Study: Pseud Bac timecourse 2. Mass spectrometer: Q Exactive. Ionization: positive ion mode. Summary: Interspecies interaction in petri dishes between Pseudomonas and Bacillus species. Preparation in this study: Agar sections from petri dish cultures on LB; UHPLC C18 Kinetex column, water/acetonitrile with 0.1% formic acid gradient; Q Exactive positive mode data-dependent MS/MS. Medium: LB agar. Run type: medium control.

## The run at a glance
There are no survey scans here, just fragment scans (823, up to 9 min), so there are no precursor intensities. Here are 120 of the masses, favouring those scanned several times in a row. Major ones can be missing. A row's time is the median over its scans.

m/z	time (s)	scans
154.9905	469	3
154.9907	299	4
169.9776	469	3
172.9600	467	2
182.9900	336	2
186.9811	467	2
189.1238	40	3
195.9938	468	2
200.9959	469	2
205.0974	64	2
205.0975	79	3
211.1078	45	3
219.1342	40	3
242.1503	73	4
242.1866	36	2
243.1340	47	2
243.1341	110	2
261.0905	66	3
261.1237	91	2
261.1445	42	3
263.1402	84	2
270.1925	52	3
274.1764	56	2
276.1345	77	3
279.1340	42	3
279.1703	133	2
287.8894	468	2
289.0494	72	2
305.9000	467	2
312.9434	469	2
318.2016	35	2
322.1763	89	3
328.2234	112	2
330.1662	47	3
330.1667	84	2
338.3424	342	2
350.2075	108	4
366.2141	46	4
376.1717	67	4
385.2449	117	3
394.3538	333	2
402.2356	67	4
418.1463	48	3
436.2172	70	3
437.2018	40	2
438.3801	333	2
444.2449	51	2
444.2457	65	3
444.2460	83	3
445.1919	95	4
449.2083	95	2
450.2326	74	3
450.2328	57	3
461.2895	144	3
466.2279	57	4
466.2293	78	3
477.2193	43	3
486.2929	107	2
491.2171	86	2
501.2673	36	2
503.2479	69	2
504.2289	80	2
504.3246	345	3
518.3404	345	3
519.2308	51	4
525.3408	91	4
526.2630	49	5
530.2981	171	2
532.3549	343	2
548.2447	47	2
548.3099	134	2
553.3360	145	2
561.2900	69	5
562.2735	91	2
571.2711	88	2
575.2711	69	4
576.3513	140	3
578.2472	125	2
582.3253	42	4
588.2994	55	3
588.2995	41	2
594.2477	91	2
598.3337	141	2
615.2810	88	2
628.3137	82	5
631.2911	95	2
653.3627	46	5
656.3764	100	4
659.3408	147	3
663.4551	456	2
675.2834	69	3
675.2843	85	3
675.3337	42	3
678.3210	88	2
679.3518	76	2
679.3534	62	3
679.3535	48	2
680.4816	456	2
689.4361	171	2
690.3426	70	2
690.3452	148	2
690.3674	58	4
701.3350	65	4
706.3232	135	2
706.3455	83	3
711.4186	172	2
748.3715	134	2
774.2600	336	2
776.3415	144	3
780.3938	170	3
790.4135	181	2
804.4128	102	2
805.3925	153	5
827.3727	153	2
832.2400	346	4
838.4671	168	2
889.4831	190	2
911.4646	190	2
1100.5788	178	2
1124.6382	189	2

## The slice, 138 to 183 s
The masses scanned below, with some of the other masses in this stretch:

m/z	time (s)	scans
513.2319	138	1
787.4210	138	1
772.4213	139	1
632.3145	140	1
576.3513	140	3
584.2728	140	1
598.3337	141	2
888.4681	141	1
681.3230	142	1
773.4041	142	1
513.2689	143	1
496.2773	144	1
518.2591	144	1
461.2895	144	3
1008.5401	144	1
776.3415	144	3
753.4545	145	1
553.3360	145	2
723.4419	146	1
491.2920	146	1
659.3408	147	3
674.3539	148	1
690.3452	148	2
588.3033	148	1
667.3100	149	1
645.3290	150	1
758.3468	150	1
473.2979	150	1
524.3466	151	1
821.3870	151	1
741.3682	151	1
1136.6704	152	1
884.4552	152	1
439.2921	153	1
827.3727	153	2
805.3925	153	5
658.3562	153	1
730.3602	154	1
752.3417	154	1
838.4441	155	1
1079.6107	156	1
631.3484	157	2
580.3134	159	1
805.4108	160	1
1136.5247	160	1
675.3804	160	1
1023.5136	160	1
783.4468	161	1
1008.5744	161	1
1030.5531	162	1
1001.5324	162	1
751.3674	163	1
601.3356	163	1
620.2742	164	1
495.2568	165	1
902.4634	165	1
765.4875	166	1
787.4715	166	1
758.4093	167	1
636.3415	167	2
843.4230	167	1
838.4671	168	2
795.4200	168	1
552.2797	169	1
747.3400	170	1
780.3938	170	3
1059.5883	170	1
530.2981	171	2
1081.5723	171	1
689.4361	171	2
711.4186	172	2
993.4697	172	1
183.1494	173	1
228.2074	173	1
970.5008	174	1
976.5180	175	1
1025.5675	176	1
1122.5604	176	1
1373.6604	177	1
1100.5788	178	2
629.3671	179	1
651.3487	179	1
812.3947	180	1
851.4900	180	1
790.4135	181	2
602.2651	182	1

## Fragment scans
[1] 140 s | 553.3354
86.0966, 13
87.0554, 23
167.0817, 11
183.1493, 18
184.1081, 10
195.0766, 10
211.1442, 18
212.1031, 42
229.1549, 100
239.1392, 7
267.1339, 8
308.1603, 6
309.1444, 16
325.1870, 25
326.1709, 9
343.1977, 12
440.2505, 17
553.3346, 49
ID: C26H45N6O7+; most likely C26H44N6O7 as [M+H]+. No structure assigned.
Peak formulas, by exact mass:
- 553.3346: precursor
- 440.2505: C20H34N5O6+
- 343.1977: C15H27N4O5+
- 326.1709: C15H24N3O5+
- 325.1870: C15H25N4O4+
- 309.1444: C15H21N2O5+
- 308.1603: C15H22N3O4+
- 239.1392: C12H19N2O3+
- 229.1549: C11H21N2O3+
- 212.1031: C9H14N3O3+
- 211.1442: C11H19N2O2+
- 195.0766: C9H11N2O3+
- 184.1081: C8H14N3O2+
- 183.1493: C10H19N2O+
- 167.0817: C8H11N2O2+
- 87.0554: C3H7N2O+
- 86.0966: C5H12N+

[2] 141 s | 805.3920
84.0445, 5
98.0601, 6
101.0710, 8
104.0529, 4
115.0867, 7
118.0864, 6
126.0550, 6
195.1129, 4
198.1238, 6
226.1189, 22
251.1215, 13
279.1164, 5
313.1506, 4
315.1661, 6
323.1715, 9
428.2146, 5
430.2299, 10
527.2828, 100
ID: C37H57N8O10S+; most likely C37H56N8O10S as [M+H]+. No structure assigned.
Candidates for C37H56N8O10S [M+H]+, with the chance of each:
- CSCCC(N)C(=O)NC(Cc1ccccc1)C(=O)N1CCCC1C(=O)N1CCCC1C(=O)NC(CCC(N)=O)C(=O)NC(CO)C(=O)NC(C(=O)O)C(C)C (in silico) (0.19)
- something else (0.81)
Peak formulas, by exact mass:
- 226.1189: C10H16N3O3+
- 198.1238: C9H16N3O2+
- 126.0550: C6H8NO2+
- 118.0864: C5H12NO2+
- 115.0867: C5H11N2O+
- 104.0529: C4H10NS+
- 101.0710: C4H9N2O+
- 98.0601: C5H8NO+
- 84.0445: C4H6NO+

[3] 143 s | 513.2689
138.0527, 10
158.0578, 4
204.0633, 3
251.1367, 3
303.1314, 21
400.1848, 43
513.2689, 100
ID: C25H38N4NaO6+; most likely C25H38N4O6 as [M+Na]+. No structure assigned. Class: Carboxylic acids and derivatives.
Candidates for C25H38N4O6 [M+Na]+, with the chance of each:
- tyrosyl-l-valyl-l-prolyl-l-leucine, CC(C)CC(NC(=O)C1CCCN1C(=O)C(NC(=O)C(N)Cc1ccc(O)cc1)C(C)C)C(=O)O (0.20)
- CCC(C)C(NC(=O)C1CCCN1C(=O)C(NC(=O)C(N)Cc1ccc(O)cc1)C(C)C)C(=O)O (in silico) (0.03)
- something else (0.77)
Peak formulas, by exact mass:
- 513.2689: precursor
- 204.0633: C9H11NNaO3+
- 158.0578: C8H9NNaO+
- 138.0527: C5H9NNaO2+

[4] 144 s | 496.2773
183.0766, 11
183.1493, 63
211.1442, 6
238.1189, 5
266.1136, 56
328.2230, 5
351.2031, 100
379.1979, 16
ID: C23H38N5O7+; most likely C23H37N5O7 as [M+H]+. No structure assigned.
Candidates for C23H37N5O7 [M+H]+, with the chance of each:
- CCC(C)C(NC(=O)C1CCCN1C(=O)CNC(=O)C1CCC(=O)N1)C(=O)NC(C(=O)O)C(C)C (in silico) (0.15)
- CC(C)CC(NC(=O)C1CCCN1C(=O)CNC(=O)C1CCC(=O)N1)C(=O)NC(C(=O)O)C(C)C (in silico) (0.04)
- something else (0.81)
Peak formulas, by exact mass:
- 379.1979: C18H27N4O5+
- 351.2031: C17H27N4O4+
- 328.2230: C16H30N3O4+
- 266.1136: C12H16N3O4+
- 238.1189: C11H16N3O3+
- 211.1442: C11H19N2O2+
- 183.1493: C10H19N2O+
- 183.0766: C8H11N2O3+

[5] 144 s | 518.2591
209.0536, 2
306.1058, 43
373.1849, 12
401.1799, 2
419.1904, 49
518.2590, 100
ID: Comes out with scan 4, and together they fit one molecule, C23H37N5O7, as [M+H]+ there and [M+Na]+ here. The ion is then C23H37N5NaO7+.
Candidates for C23H37N5O7 [M+Na]+, with the chance of each:
- CCC(C)C(NC(=O)C1CCCN1C(=O)CNC(=O)C1CCC(=O)N1)C(=O)NC(C(=O)O)C(C)C (in silico) (0.15)
- CC(C)CC(NC(=O)C1CCCN1C(=O)CNC(=O)C1CCC(=O)N1)C(=O)NC(C(=O)O)C(C)C (in silico) (0.07)
- something else (0.78)
Peak formulas, by exact mass:
- 518.2590: precursor
- 373.1849: C17H26N4NaO4+
- 209.0536: C7H10N2NaO4+

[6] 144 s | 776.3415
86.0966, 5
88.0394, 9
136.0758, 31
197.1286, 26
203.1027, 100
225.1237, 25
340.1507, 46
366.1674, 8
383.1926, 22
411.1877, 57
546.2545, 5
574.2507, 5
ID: C35H50N7O13+; most likely C35H49N7O13 as [M+H]+. No structure assigned. Class: Polypeptides.
Candidates for C35H49N7O13 [M+H]+, with the chance of each:
- CC(C)CC(NC(=O)C1CCC(=O)N1)C(=O)NC(CC(=O)O)C(=O)NC(C)C(=O)NC(Cc1ccc(O)cc1)C(=O)N1CCCC1C(=O)NC(CO)C(=O)O (in silico) (0.10)
- something else (0.90)
Peak formulas, by exact mass:
- 225.1237: C11H17N2O3+
- 203.1027: C8H15N2O4+
- 197.1286: C10H17N2O2+
- 136.0758: C8H10NO+
- 88.0394: C3H6NO2+
- 86.0966: C5H12N+

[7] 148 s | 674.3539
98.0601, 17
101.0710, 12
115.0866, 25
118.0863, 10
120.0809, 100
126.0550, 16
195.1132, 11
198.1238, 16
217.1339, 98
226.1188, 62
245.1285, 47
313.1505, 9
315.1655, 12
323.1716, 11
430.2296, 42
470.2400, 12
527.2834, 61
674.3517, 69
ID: [M+H]+ of C32H47N7O9; probably CC(C)C(NC(=O)C(CO)NC(=O)C(CCC(N)=O)NC(=O)C1CCCN1C(=O)C1CCCN1C(=O)C(N)Cc1ccccc1)C(=O)O or a near isomer. Class: Polypeptides.
Peak formulas, by exact mass:
- 674.3517: precursor
- 527.2834: C23H39N6O8+
- 430.2296: C18H32N5O7+
- 245.1285: C14H17N2O2+
- 226.1188: C10H16N3O3+
- 217.1339: C13H17N2O+
- 198.1238: C9H16N3O2+
- 195.1132: C10H15N2O2+
- 126.0550: C6H8NO2+
- 120.0809: C8H10N+
- 118.0863: C5H12NO2+
- 115.0866: C5H11N2O+
- 101.0710: C4H9N2O+
- 98.0601: C5H8NO+

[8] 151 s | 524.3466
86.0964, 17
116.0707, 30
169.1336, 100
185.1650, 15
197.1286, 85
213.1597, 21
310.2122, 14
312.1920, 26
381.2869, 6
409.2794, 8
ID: Tentatively CC(C)CC(NC(=O)C(N)C(C)C)C(=O)N1CCCC1C(=O)NC(C(=O)N1CCCC1C(=O)O)C(C)C or a related isomer (C26H45N5O6, [M+H]+). Class: Polypeptides.
Peak formulas, by exact mass:
- 409.2794: C21H37N4O4+
- 381.2869: C20H37N4O3+
- 312.1920: C15H26N3O4+
- 310.2122: C16H28N3O3+
- 213.1597: C11H21N2O2+
- 197.1286: C10H17N2O2+
- 185.1650: C10H21N2O+
- 169.1336: C9H17N2O+
- 116.0707: C5H10NO2+
- 86.0964: C5H12N+

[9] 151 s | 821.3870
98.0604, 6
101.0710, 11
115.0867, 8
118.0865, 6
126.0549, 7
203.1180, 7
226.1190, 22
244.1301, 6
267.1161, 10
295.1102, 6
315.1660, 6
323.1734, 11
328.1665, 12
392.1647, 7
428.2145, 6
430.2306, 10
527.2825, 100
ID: Fragments with one fitting formula: 118.0865 C5H12NO2+, 115.0867 C5H11N2O+, 101.0710 C4H9N2O+, 98.0604 C5H8NO+.

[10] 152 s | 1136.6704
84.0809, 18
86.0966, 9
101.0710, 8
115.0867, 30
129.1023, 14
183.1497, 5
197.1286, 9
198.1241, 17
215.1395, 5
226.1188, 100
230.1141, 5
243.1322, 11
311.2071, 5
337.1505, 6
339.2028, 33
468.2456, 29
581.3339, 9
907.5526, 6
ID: Fragments with one fitting formula: 115.0867 C5H11N2O+, 101.0710 C4H9N2O+, 86.0966 C5H12N+, 84.0809 C5H10N+. Possible markers: 84.0809 (lysine or pipecolate immonium).

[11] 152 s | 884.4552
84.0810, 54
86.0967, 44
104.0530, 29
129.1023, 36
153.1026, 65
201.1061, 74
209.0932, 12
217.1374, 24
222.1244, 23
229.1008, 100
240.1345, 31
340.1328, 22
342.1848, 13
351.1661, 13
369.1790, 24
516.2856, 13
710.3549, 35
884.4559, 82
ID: Fragments with one fitting formula: 86.0967 C5H12N+, 84.0810 C5H10N+. Possible markers: 86.0967 (leucine or isoleucine immonium), 84.0810 (lysine or pipecolate immonium).

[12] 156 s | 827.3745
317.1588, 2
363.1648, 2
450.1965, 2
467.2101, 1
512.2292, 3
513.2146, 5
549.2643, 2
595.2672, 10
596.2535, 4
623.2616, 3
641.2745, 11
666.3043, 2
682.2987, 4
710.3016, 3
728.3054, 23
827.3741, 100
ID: This mass peaks at the same time as that of scan 2, and the two masses fit one molecule, C37H56N8O10S, as [M+H]+ there and [M+Na]+ here. That would make the ion C37H56N8NaO10S+.

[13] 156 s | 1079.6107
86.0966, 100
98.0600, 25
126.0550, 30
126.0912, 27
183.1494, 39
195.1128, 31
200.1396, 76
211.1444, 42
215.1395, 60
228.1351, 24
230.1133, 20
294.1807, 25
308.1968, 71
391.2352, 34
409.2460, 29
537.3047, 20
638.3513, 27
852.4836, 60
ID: Tentatively CCC(C)C(NC(=O)C(N)CC(N)=O)C(=O)N1CCCC1C(=O)N1CCCC1C(=O)NC(CC(C)C)C(=O)NC(C(=O)NC(CCC(N)=O)C(=O)NC(C(=O)N1CCCC1C(=O)NC(C(=O)O)C(C)C)C(C)O)C(C)O or a related isomer (C49H82N12O15, [M+H]+).
Candidates for C49H82N12O15 [M+H]+, with the chance of each:
- CCC(C)C(NC(=O)C(N)CC(N)=O)C(=O)N1CCCC1C(=O)N1CCCC1C(=O)NC(CC(C)C)C(=O)NC(C(=O)NC(CCC(N)=O)C(=O)NC(C(=O)N1CCCC1C(=O)NC(C(=O)O)C(C)C)C(C)O)C(C)O (0.25)
- something else (0.75)
Peak formulas, by exact mass:
- 308.1968: C16H26N3O3+
- 230.1133: C9H16N3O4+
- 228.1351: C10H18N3O3+
- 215.1395: C10H19N2O3+
- 211.1444: C11H19N2O2+
- 200.1396: C9H18N3O2+
- 195.1128: C10H15N2O2+
- 183.1494: C10H19N2O+
- 126.0912: C7H12NO+
- 126.0550: C6H8NO2+
- 98.0600: C5H8NO+
- 86.0966: C5H12N+

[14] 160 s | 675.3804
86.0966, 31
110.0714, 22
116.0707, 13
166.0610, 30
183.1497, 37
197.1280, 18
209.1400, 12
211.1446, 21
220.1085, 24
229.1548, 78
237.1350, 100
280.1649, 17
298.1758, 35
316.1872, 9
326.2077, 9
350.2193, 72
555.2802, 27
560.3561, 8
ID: Fragments with one fitting formula: 116.0707 C5H10NO2+, 86.0966 C5H12N+. Possible markers: 86.0966 (leucine or isoleucine immonium).

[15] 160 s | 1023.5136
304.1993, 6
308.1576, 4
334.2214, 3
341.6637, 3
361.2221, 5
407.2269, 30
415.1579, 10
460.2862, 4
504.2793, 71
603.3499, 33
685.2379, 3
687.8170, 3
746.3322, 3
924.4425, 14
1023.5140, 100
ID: Tentatively CC(C)CC(NC(=O)C(NC(=O)C1CCCN1C(=O)C(CCC(=O)O)NC(=O)C(CCC(N)=O)NC(=O)C(N)Cc1ccc(O)cc1)C(C)C)C(=O)NCC(=O)N1CCCC1C(=O)NC(C(=O)O)C(C)C or a related isomer (C47H72N10O14, [M+Na]+). Class: Carboxylic acids and derivatives. Another ion of the same compound would help confirm this.

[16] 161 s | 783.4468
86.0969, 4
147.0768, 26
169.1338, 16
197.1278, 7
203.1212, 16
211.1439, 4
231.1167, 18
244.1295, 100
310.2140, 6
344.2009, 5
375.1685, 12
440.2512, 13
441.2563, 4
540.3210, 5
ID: C36H63N8O9S+; most likely C36H62N8O9S as [M+H]+. No structure assigned.
Peak formulas, by exact mass:
- 440.2512: C20H34N5O6+
- 203.1212: C9H19N2OS+
- 197.1278: C10H17N2O2+
- 169.1338: C9H17N2O+
- 147.0768: C5H11N2O3+
- 86.0969: C5H12N+

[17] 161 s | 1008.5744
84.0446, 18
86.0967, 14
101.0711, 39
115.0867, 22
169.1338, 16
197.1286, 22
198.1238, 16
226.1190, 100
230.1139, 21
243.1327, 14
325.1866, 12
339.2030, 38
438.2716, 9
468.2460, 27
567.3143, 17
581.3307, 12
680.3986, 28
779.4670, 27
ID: Tentatively CCC(C)C(NC(=O)C(CCC(=O)O)NC(=O)C(CC(C)C)NC(=O)C(CCC(N)=O)NC(=O)C1CCCN1C(=O)C(N)C(C)C)C(=O)NC(C(=O)N1CCCC1C(=O)NC(CC(N)=O)C(=O)O)C(C)C or a related isomer (C46H77N11O14, [M+H]+).
Candidates for C46H77N11O14 [M+H]+, with the chance of each:
- CCC(C)C(NC(=O)C(CCC(=O)O)NC(=O)C(CC(C)C)NC(=O)C(CCC(N)=O)NC(=O)C1CCCN1C(=O)C(N)C(C)C)C(=O)NC(C(=O)N1CCCC1C(=O)NC(CC(N)=O)C(=O)O)C(C)C (0.24)
- something else (0.76)
Peak formulas, by exact mass:
- 226.1190: C10H16N3O3+
- 198.1238: C9H16N3O2+
- 197.1286: C10H17N2O2+
- 169.1338: C9H17N2O+
- 115.0867: C5H11N2O+
- 101.0711: C4H9N2O+
- 86.0967: C5H12N+
- 84.0446: C4H6NO+

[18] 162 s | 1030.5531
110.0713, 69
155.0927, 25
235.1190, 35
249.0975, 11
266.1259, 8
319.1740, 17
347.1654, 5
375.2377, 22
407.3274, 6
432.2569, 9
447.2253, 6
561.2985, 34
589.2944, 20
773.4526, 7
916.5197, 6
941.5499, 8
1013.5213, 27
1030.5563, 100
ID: Appears at about the same time as scan 17, and together they fit one molecule, C46H77N11O14, as [M+H]+ there and [M+Na]+ here. Tentatively CCC(C)C(NC(=O)C(CCC(=O)O)NC(=O)C(CC(C)C)NC(=O)C(CCC(N)=O)NC(=O)C1CCCN1C(=O)C(N)C(C)C)C(=O)NC(C(=O)N1CCCC1C(=O)NC(CC(N)=O)C(=O)O)C(C)C or a related isomer (C46H77N11O14, [M+Na]+). Another ion of the same compound would help confirm this.
Peak formulas, by exact mass:
- 1030.5563: precursor
- 155.0927: C6H11N4O+
- 110.0713: C5H8N3+

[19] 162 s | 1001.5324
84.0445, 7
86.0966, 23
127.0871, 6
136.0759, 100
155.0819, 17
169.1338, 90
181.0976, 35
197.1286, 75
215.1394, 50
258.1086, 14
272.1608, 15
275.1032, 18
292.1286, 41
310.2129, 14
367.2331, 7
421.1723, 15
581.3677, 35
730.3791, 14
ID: Comes out with scan 15, and together they fit one molecule, C47H72N10O14, as [M+Na]+ there and [M+H]+ here. [M+H]+ of C47H72N10O14; probably CC(C)CC(NC(=O)C(NC(=O)C1CCCN1C(=O)C(CCC(=O)O)NC(=O)C(CCC(N)=O)NC(=O)C(N)Cc1ccc(O)cc1)C(C)C)C(=O)NCC(=O)N1CCCC1C(=O)NC(C(=O)O)C(C)C or a near isomer. Class: Carboxylic acids and derivatives.
Peak formulas, by exact mass:
- 310.2129: C16H28N3O3+
- 215.1394: C10H19N2O3+
- 197.1286: C10H17N2O2+
- 181.0976: C9H13N2O2+
- 169.1338: C9H17N2O+
- 155.0819: C7H11N2O2+
- 136.0759: C8H10NO+
- 127.0871: C6H11N2O+
- 86.0966: C5H12N+
- 84.0445: C4H6NO+

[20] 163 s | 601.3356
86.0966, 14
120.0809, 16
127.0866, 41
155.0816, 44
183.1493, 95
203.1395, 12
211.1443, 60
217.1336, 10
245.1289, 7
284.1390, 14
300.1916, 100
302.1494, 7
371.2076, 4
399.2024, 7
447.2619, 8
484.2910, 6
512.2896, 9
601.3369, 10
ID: C30H45N6O7+; most likely C30H44N6O7 as [M+H]+. No structure assigned. Class: Polypeptides. This scan alone may not settle the call.
Candidates for C30H44N6O7 [M+H]+, with the chance of each:
- CC(C)CC(NC(=O)C1CCCN1C(=O)C(Cc1ccccc1)NC(=O)C1CCCN1C(=O)CN)C(=O)NC(C)C(=O)O (in silico) (0.07)
- CCC(C)C(NC(=O)C1CCCN1C(=O)C(Cc1ccccc1)NC(=O)C1CCCN1C(=O)CN)C(=O)NC(C)C(=O)O (in silico) (0.03)
- something else (0.90)
Peak formulas, by exact mass:
- 601.3369: precursor
- 484.2910: C26H38N5O4+
- 399.2024: C21H27N4O4+
- 302.1494: C16H20N3O3+
- 300.1916: C14H26N3O4+
- 284.1390: C16H18N3O2+
- 245.1289: C14H17N2O2+
- 217.1336: C13H17N2O+
- 211.1443: C11H19N2O2+
- 203.1395: C9H19N2O3+
- 183.1493: C10H19N2O+
- 155.0816: C7H11N2O2+
- 127.0866: C6H11N2O+
- 120.0809: C8H10N+
- 86.0966: C5H12N+

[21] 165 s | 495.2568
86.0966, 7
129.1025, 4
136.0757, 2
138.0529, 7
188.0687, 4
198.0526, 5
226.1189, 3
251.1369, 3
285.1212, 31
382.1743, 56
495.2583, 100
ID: C25H36N4NaO5+; most likely C25H36N4O5 as [M+Na]+. No structure assigned. This scan alone may not settle the call.
Candidates for C25H36N4O5 [M+Na]+, with the chance of each:
- CCC(C)C(NC(=O)C1CCCN1C(=O)C(Cc1ccccc1)NC(=O)C1CCCN1)C(=O)O (in silico) (0.14)
- CC(C)CC(NC(=O)C1CCCN1C(=O)C(Cc1ccccc1)NC(=O)C1CCCN1)C(=O)O (in silico) (0.04)
- something else (0.82)
Peak formulas, by exact mass:
- 495.2583: precursor
- 251.1369: C11H20N2NaO3+
- 226.1189: C10H16N3O3+
- 198.0526: C10H9NNaO2+
- 188.0687: C9H11NNaO2+
- 138.0529: C5H9NNaO2+
- 136.0757: C8H10NO+
- 129.1025: C6H13N2O+
- 86.0966: C5H12N+

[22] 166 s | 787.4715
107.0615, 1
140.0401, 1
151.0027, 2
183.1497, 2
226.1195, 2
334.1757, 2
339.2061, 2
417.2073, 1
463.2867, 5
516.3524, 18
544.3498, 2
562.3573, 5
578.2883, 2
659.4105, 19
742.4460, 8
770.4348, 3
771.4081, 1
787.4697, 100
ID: Tentative composition C37H64N8NaO9+.
Peak formulas, by exact mass:
- 787.4697: precursor
- 742.4460: C36H61N7NaO8+
- 578.2883: C24H41N7NaO8+
- 183.1497: C10H19N2O+
- 107.0615: C6H7N2+

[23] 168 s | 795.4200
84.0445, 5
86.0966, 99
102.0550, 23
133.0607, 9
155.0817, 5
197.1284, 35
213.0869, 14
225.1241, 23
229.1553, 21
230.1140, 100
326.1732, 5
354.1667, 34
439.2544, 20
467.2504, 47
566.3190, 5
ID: C36H59N8O12+; most likely C36H58N8O12 as [M+H]+. No structure assigned. Class: Polypeptides.
Peak formulas, by exact mass:
- 229.1553: C11H21N2O3+
- 225.1241: C11H17N2O3+
- 213.0869: C9H13N2O4+
- 197.1284: C10H17N2O2+
- 155.0817: C7H11N2O2+
- 133.0607: C4H9N2O3+
- 102.0550: C4H8NO2+
- 86.0966: C5H12N+
- 84.0445: C4H6NO+

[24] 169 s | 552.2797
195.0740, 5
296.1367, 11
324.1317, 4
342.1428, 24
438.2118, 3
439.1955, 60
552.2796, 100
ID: Tentatively CC(C)CC(NC(=O)C1CCCN1C(=O)C(Cc1ccccc1)NC(=O)C1CCCN1C(=O)CN)C(=O)O or a related isomer (C27H39N5O6, [M+Na]+). Class: Polypeptides.
Peak formulas, by exact mass:
- 552.2796: precursor
- 195.0740: C7H12N2NaO3+

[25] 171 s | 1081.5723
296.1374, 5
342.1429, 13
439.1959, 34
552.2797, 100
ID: Comes out with scan 24, and the two masses fit one molecule, C27H39N5O6, as [M+Na]+ there and [2M+Na]+ here. The ion is then C54H78N10NaO12+.

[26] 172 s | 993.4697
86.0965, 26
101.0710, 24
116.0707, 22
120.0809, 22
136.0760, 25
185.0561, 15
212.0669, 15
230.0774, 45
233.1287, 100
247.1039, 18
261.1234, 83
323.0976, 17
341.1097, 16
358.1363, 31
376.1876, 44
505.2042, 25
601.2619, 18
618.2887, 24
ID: C47H65N10O14+; most likely C47H64N10O14 as [M+H]+. No structure assigned.
Peak formulas, by exact mass:
- 261.1234: C14H17N2O3+
- 233.1287: C13H17N2O2+
- 136.0760: C8H10NO+
- 120.0809: C8H10N+
- 116.0707: C5H10NO2+
- 101.0710: C4H9N2O+
- 86.0965: C5H12N+

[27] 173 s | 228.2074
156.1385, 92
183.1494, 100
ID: Tentative composition C12H26N3O+. This scan alone may not settle the call.
Peak formulas, by exact mass:
- 183.1494: C10H19N2O+
- 156.1385: C9H18NO+

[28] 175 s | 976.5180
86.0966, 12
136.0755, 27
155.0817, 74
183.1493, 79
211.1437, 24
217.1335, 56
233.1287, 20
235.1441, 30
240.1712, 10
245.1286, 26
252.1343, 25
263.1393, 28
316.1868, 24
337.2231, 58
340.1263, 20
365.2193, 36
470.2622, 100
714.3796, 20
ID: Tentative composition C49H70N9O12+.
Peak formulas, by exact mass:
- 263.1393: C14H19N2O3+
- 252.1343: C12H18N3O3+
- 245.1286: C14H17N2O2+
- 240.1712: C12H22N3O2+
- 235.1441: C13H19N2O2+
- 233.1287: C13H17N2O2+
- 217.1335: C13H17N2O+
- 211.1437: C11H19N2O2+
- 183.1493: C10H19N2O+
- 155.0817: C7H11N2O2+
- 136.0755: C8H10NO+
- 86.0966: C5H12N+

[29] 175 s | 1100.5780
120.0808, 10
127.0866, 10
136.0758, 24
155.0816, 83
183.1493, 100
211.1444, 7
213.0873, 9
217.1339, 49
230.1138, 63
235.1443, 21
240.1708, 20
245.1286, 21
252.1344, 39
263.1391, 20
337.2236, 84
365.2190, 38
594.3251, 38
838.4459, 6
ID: Tentatively CCC(C)C(NC(=O)C1CCCN1C(=O)CNC(=O)C1CCCN1C(=O)C(Cc1ccccc1)NC(=O)C1CCCN1C(=O)C(Cc1ccc(O)cc1)NC(=O)C(N)C(C)C)C(=O)N1CCCC1C(=O)NC(CC(N)=O)C(=O)O or a related isomer (C55H77N11O13, [M+H]+). Class: Carboxylic acids and derivatives.
Candidates for C55H77N11O13 [M+H]+, with the chance of each:
- CCC(C)C(NC(=O)C1CCCN1C(=O)CNC(=O)C1CCCN1C(=O)C(Cc1ccccc1)NC(=O)C1CCCN1C(=O)C(Cc1ccc(O)cc1)NC(=O)C(N)C(C)C)C(=O)N1CCCC1C(=O)NC(CC(N)=O)C(=O)O (0.20)
- something else (0.80)
Peak formulas, by exact mass:
- 263.1391: C14H19N2O3+
- 252.1344: C12H18N3O3+
- 245.1286: C14H17N2O2+
- 240.1708: C12H22N3O2+
- 235.1443: C13H19N2O2+
- 217.1339: C13H17N2O+
- 211.1444: C11H19N2O2+
- 183.1493: C10H19N2O+
- 155.0816: C7H11N2O2+
- 136.0758: C8H10NO+
- 127.0866: C6H11N2O+
- 120.0808: C8H10N+

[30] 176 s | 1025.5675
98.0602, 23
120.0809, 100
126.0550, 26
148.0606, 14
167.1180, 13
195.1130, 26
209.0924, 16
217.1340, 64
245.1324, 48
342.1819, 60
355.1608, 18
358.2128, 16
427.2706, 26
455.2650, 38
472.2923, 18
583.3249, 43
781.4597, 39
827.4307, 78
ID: Tentative composition C50H77N10O13+.
Peak formulas, by exact mass:
- 358.2128: C20H28N3O3+
- 342.1819: C19H24N3O3+
- 217.1340: C13H17N2O+
- 209.0924: C10H13N2O3+
- 195.1130: C10H15N2O2+
- 167.1180: C9H15N2O+
- 148.0606: C5H10NO4+
- 126.0550: C6H8NO2+
- 120.0809: C8H10N+
- 98.0602: C5H8NO+

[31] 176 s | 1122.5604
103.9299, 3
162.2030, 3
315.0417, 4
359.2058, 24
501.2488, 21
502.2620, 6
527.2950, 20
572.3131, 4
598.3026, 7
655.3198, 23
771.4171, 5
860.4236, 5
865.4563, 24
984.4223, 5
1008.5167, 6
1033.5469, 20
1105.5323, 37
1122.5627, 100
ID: Elutes with scan 29, and the two masses fit one molecule, C55H77N11O13, as [M+H]+ there and [M+Na]+ here. So this ion is probably C55H77N11NaO13+.
Peak formulas, by exact mass:
- 1122.5627: precursor
- 1105.5323: C55H74N10NaO13+

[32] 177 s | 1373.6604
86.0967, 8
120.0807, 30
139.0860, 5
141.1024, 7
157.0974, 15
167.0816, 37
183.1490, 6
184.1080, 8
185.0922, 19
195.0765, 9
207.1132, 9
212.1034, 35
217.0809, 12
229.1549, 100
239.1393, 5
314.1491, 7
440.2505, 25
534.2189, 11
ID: Fragments with one fitting formula: 120.0807 C8H10N+, 86.0967 C5H12N+. Possible markers: 120.0807 (phenylalanine immonium).

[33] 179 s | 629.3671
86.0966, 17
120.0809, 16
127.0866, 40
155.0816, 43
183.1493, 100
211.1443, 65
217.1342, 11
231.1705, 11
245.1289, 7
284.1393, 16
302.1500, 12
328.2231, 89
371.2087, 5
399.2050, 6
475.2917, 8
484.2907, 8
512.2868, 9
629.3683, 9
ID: Tentatively CCC(C)C(NC(=O)C1CCCN1C(=O)C(Cc1ccccc1)NC(=O)C1CCCN1C(=O)CN)C(=O)NC(C(=O)O)C(C)C or a related isomer (C32H48N6O7, [M+H]+). Class: Polypeptides.
Candidates for C32H48N6O7 [M+H]+, with the chance of each:
- CCC(C)C(NC(=O)C1CCCN1C(=O)C(Cc1ccccc1)NC(=O)C1CCCN1C(=O)CN)C(=O)NC(C(=O)O)C(C)C (0.42)
- CC(C)CC(NC(=O)C1CCCN1C(=O)C(Cc1ccccc1)NC(=O)C1CCCN1C(=O)CN)C(=O)NC(C(=O)O)C(C)C (in silico) (0.07)
- something else (0.51)
Peak formulas, by exact mass:
- 629.3683: precursor
- 512.2868: C27H38N5O5+
- 484.2907: C26H38N5O4+
- 475.2917: C25H39N4O5+
- 328.2231: C16H30N3O4+
- 302.1500: C16H20N3O3+
- 284.1393: C16H18N3O2+
- 245.1289: C14H17N2O2+
- 231.1705: C11H23N2O3+
- 217.1342: C13H17N2O+
- 211.1443: C11H19N2O2+
- 183.1493: C10H19N2O+
- 155.0816: C7H11N2O2+
- 127.0866: C6H11N2O+
- 120.0809: C8H10N+
- 86.0966: C5H12N+

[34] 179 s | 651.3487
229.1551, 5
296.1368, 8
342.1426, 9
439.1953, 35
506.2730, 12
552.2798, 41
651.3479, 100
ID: Comes out with scan 33, and the two masses fit one molecule, C32H48N6O7, as [M+H]+ there and [M+Na]+ here. That would make the ion C32H48N6NaO7+.
Peak formulas, by exact mass:
- 651.3479: precursor
- 506.2730: C26H37N5NaO4+

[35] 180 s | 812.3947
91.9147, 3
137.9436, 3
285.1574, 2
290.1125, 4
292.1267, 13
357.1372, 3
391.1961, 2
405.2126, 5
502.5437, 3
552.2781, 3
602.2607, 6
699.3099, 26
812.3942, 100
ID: C41H55N7NaO9+; most likely C41H55N7O9 as [M+Na]+. No structure assigned. This scan alone may not settle the call.
Candidates for C41H55N7O9 [M+Na]+, with the chance of each:
- CCC(C)C(NC(=O)C1CCCN1C(=O)CNC(=O)C1CCCN1C(=O)C(Cc1ccccc1)NC(=O)C1CCCN1C(=O)C(N)Cc1ccc(O)cc1)C(=O)O (0.39)
- CC(C)CC(NC(=O)C1CCCN1C(=O)CNC(=O)C1CCCN1C(=O)C(Cc1ccccc1)NC(=O)C1CCCN1C(=O)C(N)Cc1ccc(O)cc1)C(=O)O (in silico) (0.03)
- something else (0.58)

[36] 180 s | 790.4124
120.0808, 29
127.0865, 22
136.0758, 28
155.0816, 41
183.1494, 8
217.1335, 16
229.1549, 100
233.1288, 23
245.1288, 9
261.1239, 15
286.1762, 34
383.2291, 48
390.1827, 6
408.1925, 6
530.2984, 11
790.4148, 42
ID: Elutes with scan 35, and the two masses fit one molecule, C41H55N7O9, as [M+Na]+ there and [M+H]+ here. [M+H]+ of C41H55N7O9; probably CCC(C)C(NC(=O)C1CCCN1C(=O)CNC(=O)C1CCCN1C(=O)C(Cc1ccccc1)NC(=O)C1CCCN1C(=O)C(N)Cc1ccc(O)cc1)C(=O)O or a near isomer.
Peak formulas, by exact mass:
- 790.4148: precursor
- 530.2984: C27H40N5O6+
- 390.1827: C23H24N3O3+
- 261.1239: C14H17N2O3+
- 245.1288: C14H17N2O2+
- 233.1288: C13H17N2O2+
- 229.1549: C11H21N2O3+
- 217.1335: C13H17N2O+
- 183.1494: C10H19N2O+
- 155.0816: C7H11N2O2+
- 136.0758: C8H10NO+
- 127.0865: C6H11N2O+
- 120.0808: C8H10N+

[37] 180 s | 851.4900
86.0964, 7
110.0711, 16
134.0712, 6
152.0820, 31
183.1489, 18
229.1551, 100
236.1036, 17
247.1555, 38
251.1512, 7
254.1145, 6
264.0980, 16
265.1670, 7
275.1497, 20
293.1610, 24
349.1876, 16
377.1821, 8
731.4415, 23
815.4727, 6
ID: Fragments with one fitting formula: 134.0712 C7H8N3+, 110.0711 C5H8N3+, 86.0964 C5H12N+. Possible markers: 110.0711 (histidine immonium).

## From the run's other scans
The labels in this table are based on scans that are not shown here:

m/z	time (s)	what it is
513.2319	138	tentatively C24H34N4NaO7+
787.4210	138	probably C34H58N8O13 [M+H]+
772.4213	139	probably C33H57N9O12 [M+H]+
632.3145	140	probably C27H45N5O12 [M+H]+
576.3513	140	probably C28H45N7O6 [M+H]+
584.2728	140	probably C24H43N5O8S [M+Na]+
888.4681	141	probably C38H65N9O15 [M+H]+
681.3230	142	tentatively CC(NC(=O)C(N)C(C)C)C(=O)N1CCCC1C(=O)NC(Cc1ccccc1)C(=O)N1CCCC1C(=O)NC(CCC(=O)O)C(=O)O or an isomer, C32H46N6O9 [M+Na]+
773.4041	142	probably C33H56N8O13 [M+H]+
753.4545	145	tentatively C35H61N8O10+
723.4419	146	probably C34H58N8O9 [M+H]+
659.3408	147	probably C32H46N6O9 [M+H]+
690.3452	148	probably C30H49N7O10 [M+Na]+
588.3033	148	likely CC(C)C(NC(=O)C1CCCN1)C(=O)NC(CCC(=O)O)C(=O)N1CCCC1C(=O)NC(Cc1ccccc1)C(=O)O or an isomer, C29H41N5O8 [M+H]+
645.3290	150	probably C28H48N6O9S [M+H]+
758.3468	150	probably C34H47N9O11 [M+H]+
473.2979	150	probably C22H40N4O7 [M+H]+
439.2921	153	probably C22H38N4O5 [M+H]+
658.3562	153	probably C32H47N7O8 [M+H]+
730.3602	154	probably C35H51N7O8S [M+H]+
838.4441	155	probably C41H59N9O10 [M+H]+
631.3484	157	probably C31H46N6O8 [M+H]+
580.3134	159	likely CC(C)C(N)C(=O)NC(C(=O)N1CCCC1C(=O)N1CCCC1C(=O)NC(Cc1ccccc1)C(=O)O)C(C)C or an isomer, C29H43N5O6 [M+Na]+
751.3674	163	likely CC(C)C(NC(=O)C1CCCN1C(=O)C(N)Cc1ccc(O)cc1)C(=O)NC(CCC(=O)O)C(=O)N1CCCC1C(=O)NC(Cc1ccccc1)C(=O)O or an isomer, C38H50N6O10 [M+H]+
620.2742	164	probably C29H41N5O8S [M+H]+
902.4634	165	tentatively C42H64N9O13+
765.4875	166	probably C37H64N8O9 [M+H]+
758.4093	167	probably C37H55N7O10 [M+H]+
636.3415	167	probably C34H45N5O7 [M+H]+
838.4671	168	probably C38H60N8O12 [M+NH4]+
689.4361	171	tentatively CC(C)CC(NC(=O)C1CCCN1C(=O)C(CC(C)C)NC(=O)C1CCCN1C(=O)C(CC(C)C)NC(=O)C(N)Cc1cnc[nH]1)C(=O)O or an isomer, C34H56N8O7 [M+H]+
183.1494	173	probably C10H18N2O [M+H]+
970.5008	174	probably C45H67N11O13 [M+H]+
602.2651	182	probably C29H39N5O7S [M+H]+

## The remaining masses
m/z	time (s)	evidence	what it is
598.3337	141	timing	probably [M+Na]+ of the molecule that gives 576.3513 (C28H45N7O6)
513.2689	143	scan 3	probably C25H38N4O6 [M+Na]+
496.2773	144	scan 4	probably C23H37N5O7 [M+H]+
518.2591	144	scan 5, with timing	probably [M+Na]+ of the molecule that gives 496.2773 (C23H37N5O7)
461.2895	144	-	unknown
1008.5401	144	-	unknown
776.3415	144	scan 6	probably C35H49N7O13 [M+H]+
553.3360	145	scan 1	probably C26H44N6O7 [M+H]+
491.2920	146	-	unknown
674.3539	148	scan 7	likely CC(C)C(NC(=O)C(CO)NC(=O)C(CCC(N)=O)NC(=O)C1CCCN1C(=O)C1CCCN1C(=O)C(N)Cc1ccccc1)C(=O)O or an isomer, C32H47N7O9 [M+H]+
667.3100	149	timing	probably [M+Na]+ of the molecule that gives 645.3290 (C28H48N6O9S)
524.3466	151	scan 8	tentatively CC(C)CC(NC(=O)C(N)C(C)C)C(=O)N1CCCC1C(=O)NC(C(=O)N1CCCC1C(=O)O)C(C)C or an isomer, C26H45N5O6 [M+H]+
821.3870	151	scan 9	unknown
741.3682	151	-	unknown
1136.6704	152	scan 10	unknown
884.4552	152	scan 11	unknown
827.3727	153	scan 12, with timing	probably [M+Na]+ of the molecule that gives 805.3925 (C37H56N8O10S)
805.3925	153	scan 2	probably C37H56N8O10S [M+H]+
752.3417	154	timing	probably [M+Na]+ of the molecule that gives 730.3602 (C35H51N7O8S)
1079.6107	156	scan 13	tentatively CCC(C)C(NC(=O)C(N)CC(N)=O)C(=O)N1CCCC1C(=O)N1CCCC1C(=O)NC(CC(C)C)C(=O)NC(C(=O)NC(CCC(N)=O)C(=O)NC(C(=O)N1CCCC1C(=O)NC(C(=O)O)C(C)C)C(C)O)C(C)O or an isomer, C49H82N12O15 [M+H]+
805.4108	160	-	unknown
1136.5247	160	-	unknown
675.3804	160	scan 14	unknown
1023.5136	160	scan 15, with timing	probably [M+Na]+ of the molecule that gives 1001.5324 (C47H72N10O14)
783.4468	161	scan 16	probably C36H62N8O9S [M+H]+
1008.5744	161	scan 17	tentatively CCC(C)C(NC(=O)C(CCC(=O)O)NC(=O)C(CC(C)C)NC(=O)C(CCC(N)=O)NC(=O)C1CCCN1C(=O)C(N)C(C)C)C(=O)NC(C(=O)N1CCCC1C(=O)NC(CC(N)=O)C(=O)O)C(C)C or an isomer, C46H77N11O14 [M+H]+
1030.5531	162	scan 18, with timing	probably [M+Na]+ of the molecule that gives 1008.5744 (C46H77N11O14)
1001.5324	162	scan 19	likely CC(C)CC(NC(=O)C(NC(=O)C1CCCN1C(=O)C(CCC(=O)O)NC(=O)C(CCC(N)=O)NC(=O)C(N)Cc1ccc(O)cc1)C(C)C)C(=O)NCC(=O)N1CCCC1C(=O)NC(C(=O)O)C(C)C or an isomer, C47H72N10O14 [M+H]+
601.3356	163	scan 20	probably C30H44N6O7 [M+H]+
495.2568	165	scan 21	probably C25H36N4O5 [M+Na]+
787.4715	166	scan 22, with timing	probably [M+Na]+ of the molecule that gives 765.4875 (C37H64N8O9)
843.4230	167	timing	probably [M+Na]+ of the molecule that gives 838.4671 (C38H60N8O12)
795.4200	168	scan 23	probably C36H58N8O12 [M+H]+
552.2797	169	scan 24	tentatively CC(C)CC(NC(=O)C1CCCN1C(=O)C(Cc1ccccc1)NC(=O)C1CCCN1C(=O)CN)C(=O)O or an isomer, C27H39N5O6 [M+Na]+
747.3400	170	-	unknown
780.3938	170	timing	probably [M+Na]+ of the molecule that gives 758.4093 (C37H55N7O10)
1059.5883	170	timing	probably [2M+H]+ of the molecule that gives 552.2797 (C27H39N5O6)
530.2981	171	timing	probably [M+H]+ of the molecule that gives 552.2797 (C27H39N5O6)
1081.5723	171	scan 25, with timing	probably [2M+Na]+ of the molecule that gives 552.2797 (C27H39N5O6)
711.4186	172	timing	probably [M+Na]+ of the molecule that gives 689.4361 (C34H56N8O7)
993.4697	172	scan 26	probably C47H64N10O14 [M+H]+
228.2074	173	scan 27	tentatively C12H26N3O+
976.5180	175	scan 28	tentatively C49H70N9O12+
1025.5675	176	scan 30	tentatively C50H77N10O13+
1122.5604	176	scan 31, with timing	probably [M+Na]+ of the molecule that gives 1100.5788 (C55H77N11O13)
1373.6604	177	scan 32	unknown
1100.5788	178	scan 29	tentatively CCC(C)C(NC(=O)C1CCCN1C(=O)CNC(=O)C1CCCN1C(=O)C(Cc1ccccc1)NC(=O)C1CCCN1C(=O)C(Cc1ccc(O)cc1)NC(=O)C(N)C(C)C)C(=O)N1CCCC1C(=O)NC(CC(N)=O)C(=O)O or an isomer, C55H77N11O13 [M+H]+
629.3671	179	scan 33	tentatively CCC(C)C(NC(=O)C1CCCN1C(=O)C(Cc1ccccc1)NC(=O)C1CCCN1C(=O)CN)C(=O)NC(C(=O)O)C(C)C or an isomer, C32H48N6O7 [M+H]+
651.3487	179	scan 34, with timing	probably [M+Na]+ of the molecule that gives 629.3671 (C32H48N6O7)
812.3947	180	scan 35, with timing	probably [M+Na]+ of the molecule that gives 790.4135 (C41H55N7O9)
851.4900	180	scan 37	unknown
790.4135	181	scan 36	likely CCC(C)C(NC(=O)C1CCCN1C(=O)CNC(=O)C1CCCN1C(=O)C(Cc1ccccc1)NC(=O)C1CCCN1C(=O)C(N)Cc1ccc(O)cc1)C(=O)O or an isomer, C41H55N7O9 [M+H]+

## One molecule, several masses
- At 140 s, 2 masses probably come from one molecule, C28H45N7O6: 576.3513 [M+H]+ and 598.3337 [M+Na]+.
- At 144 s, 2 masses probably come from one molecule, C23H37N5O7: 496.2773 [M+H]+ and 518.2591 [M+Na]+.
- At 150 s, 2 masses probably come from one molecule, C28H48N6O9S: 645.3290 [M+H]+ and 667.3100 [M+Na]+.
- At 153 s, 2 masses probably come from one molecule, C37H56N8O10S: 805.3925 [M+H]+ and 827.3727 [M+Na]+.
- At 154 s, 2 masses probably come from one molecule, C35H51N7O8S: 730.3602 [M+H]+ and 752.3417 [M+Na]+.
- At 161 s, 2 masses probably come from one molecule, tentatively CCC(C)C(NC(=O)C(CCC(=O)O)NC(=O)C(CC(C)C)NC(=O)C(CCC(N)=O)NC(=O)C1CCCN1C(=O)C(N)C(C)C)C(=O)NC(C(=O)N1CCCC1C(=O)NC(CC(N)=O)C(=O)O)C(C)C or an isomer (C46H77N11O14): 1008.5744 [M+H]+ and 1030.5531 [M+Na]+.
- At 162 s, 2 masses probably come from one molecule, likely CC(C)CC(NC(=O)C(NC(=O)C1CCCN1C(=O)C(CCC(=O)O)NC(=O)C(CCC(N)=O)NC(=O)C(N)Cc1ccc(O)cc1)C(C)C)C(=O)NCC(=O)N1CCCC1C(=O)NC(C(=O)O)C(C)C or an isomer (C47H72N10O14): 1001.5324 [M+H]+ and 1023.5136 [M+Na]+.
- At 166 s, 2 masses probably come from one molecule, C37H64N8O9: 765.4875 [M+H]+ and 787.4715 [M+Na]+.
- At 167 s, 2 masses probably come from one molecule, C37H55N7O10: 758.4093 [M+H]+ and 780.3938 [M+Na]+.
- At 168 s, 2 masses probably come from one molecule, C38H60N8O12: 838.4671 [M+NH4]+ and 843.4230 [M+Na]+.
- At 169 s, 4 masses probably come from one molecule, tentatively CC(C)CC(NC(=O)C1CCCN1C(=O)C(Cc1ccccc1)NC(=O)C1CCCN1C(=O)CN)C(=O)O or an isomer (C27H39N5O6): 552.2797 [M+Na]+, 530.2981 [M+H]+, 1059.5883 [2M+H]+ and 1081.5723 [2M+Na]+.
- At 171 s, 2 masses probably come from one molecule, tentatively CC(C)CC(NC(=O)C1CCCN1C(=O)C(CC(C)C)NC(=O)C1CCCN1C(=O)C(CC(C)C)NC(=O)C(N)Cc1cnc[nH]1)C(=O)O or an isomer (C34H56N8O7): 689.4361 [M+H]+ and 711.4186 [M+Na]+.
- At 178 s, 2 masses probably come from one molecule, tentatively CCC(C)C(NC(=O)C1CCCN1C(=O)CNC(=O)C1CCCN1C(=O)C(Cc1ccccc1)NC(=O)C1CCCN1C(=O)C(Cc1ccc(O)cc1)NC(=O)C(N)C(C)C)C(=O)N1CCCC1C(=O)NC(CC(N)=O)C(=O)O or an isomer (C55H77N11O13): 1100.5788 [M+H]+ and 1122.5604 [M+Na]+.
- At 179 s, 2 masses probably come from one molecule, tentatively CCC(C)C(NC(=O)C1CCCN1C(=O)C(Cc1ccccc1)NC(=O)C1CCCN1C(=O)CN)C(=O)NC(C(=O)O)C(C)C or an isomer (C32H48N6O7): 629.3671 [M+H]+ and 651.3487 [M+Na]+.
- At 181 s, 2 masses probably come from one molecule, likely CCC(C)C(NC(=O)C1CCCN1C(=O)CNC(=O)C1CCCN1C(=O)C(Cc1ccccc1)NC(=O)C1CCCN1C(=O)C(N)Cc1ccc(O)cc1)C(=O)O or an isomer (C41H55N7O9): 790.4135 [M+H]+ and 812.3947 [M+Na]+.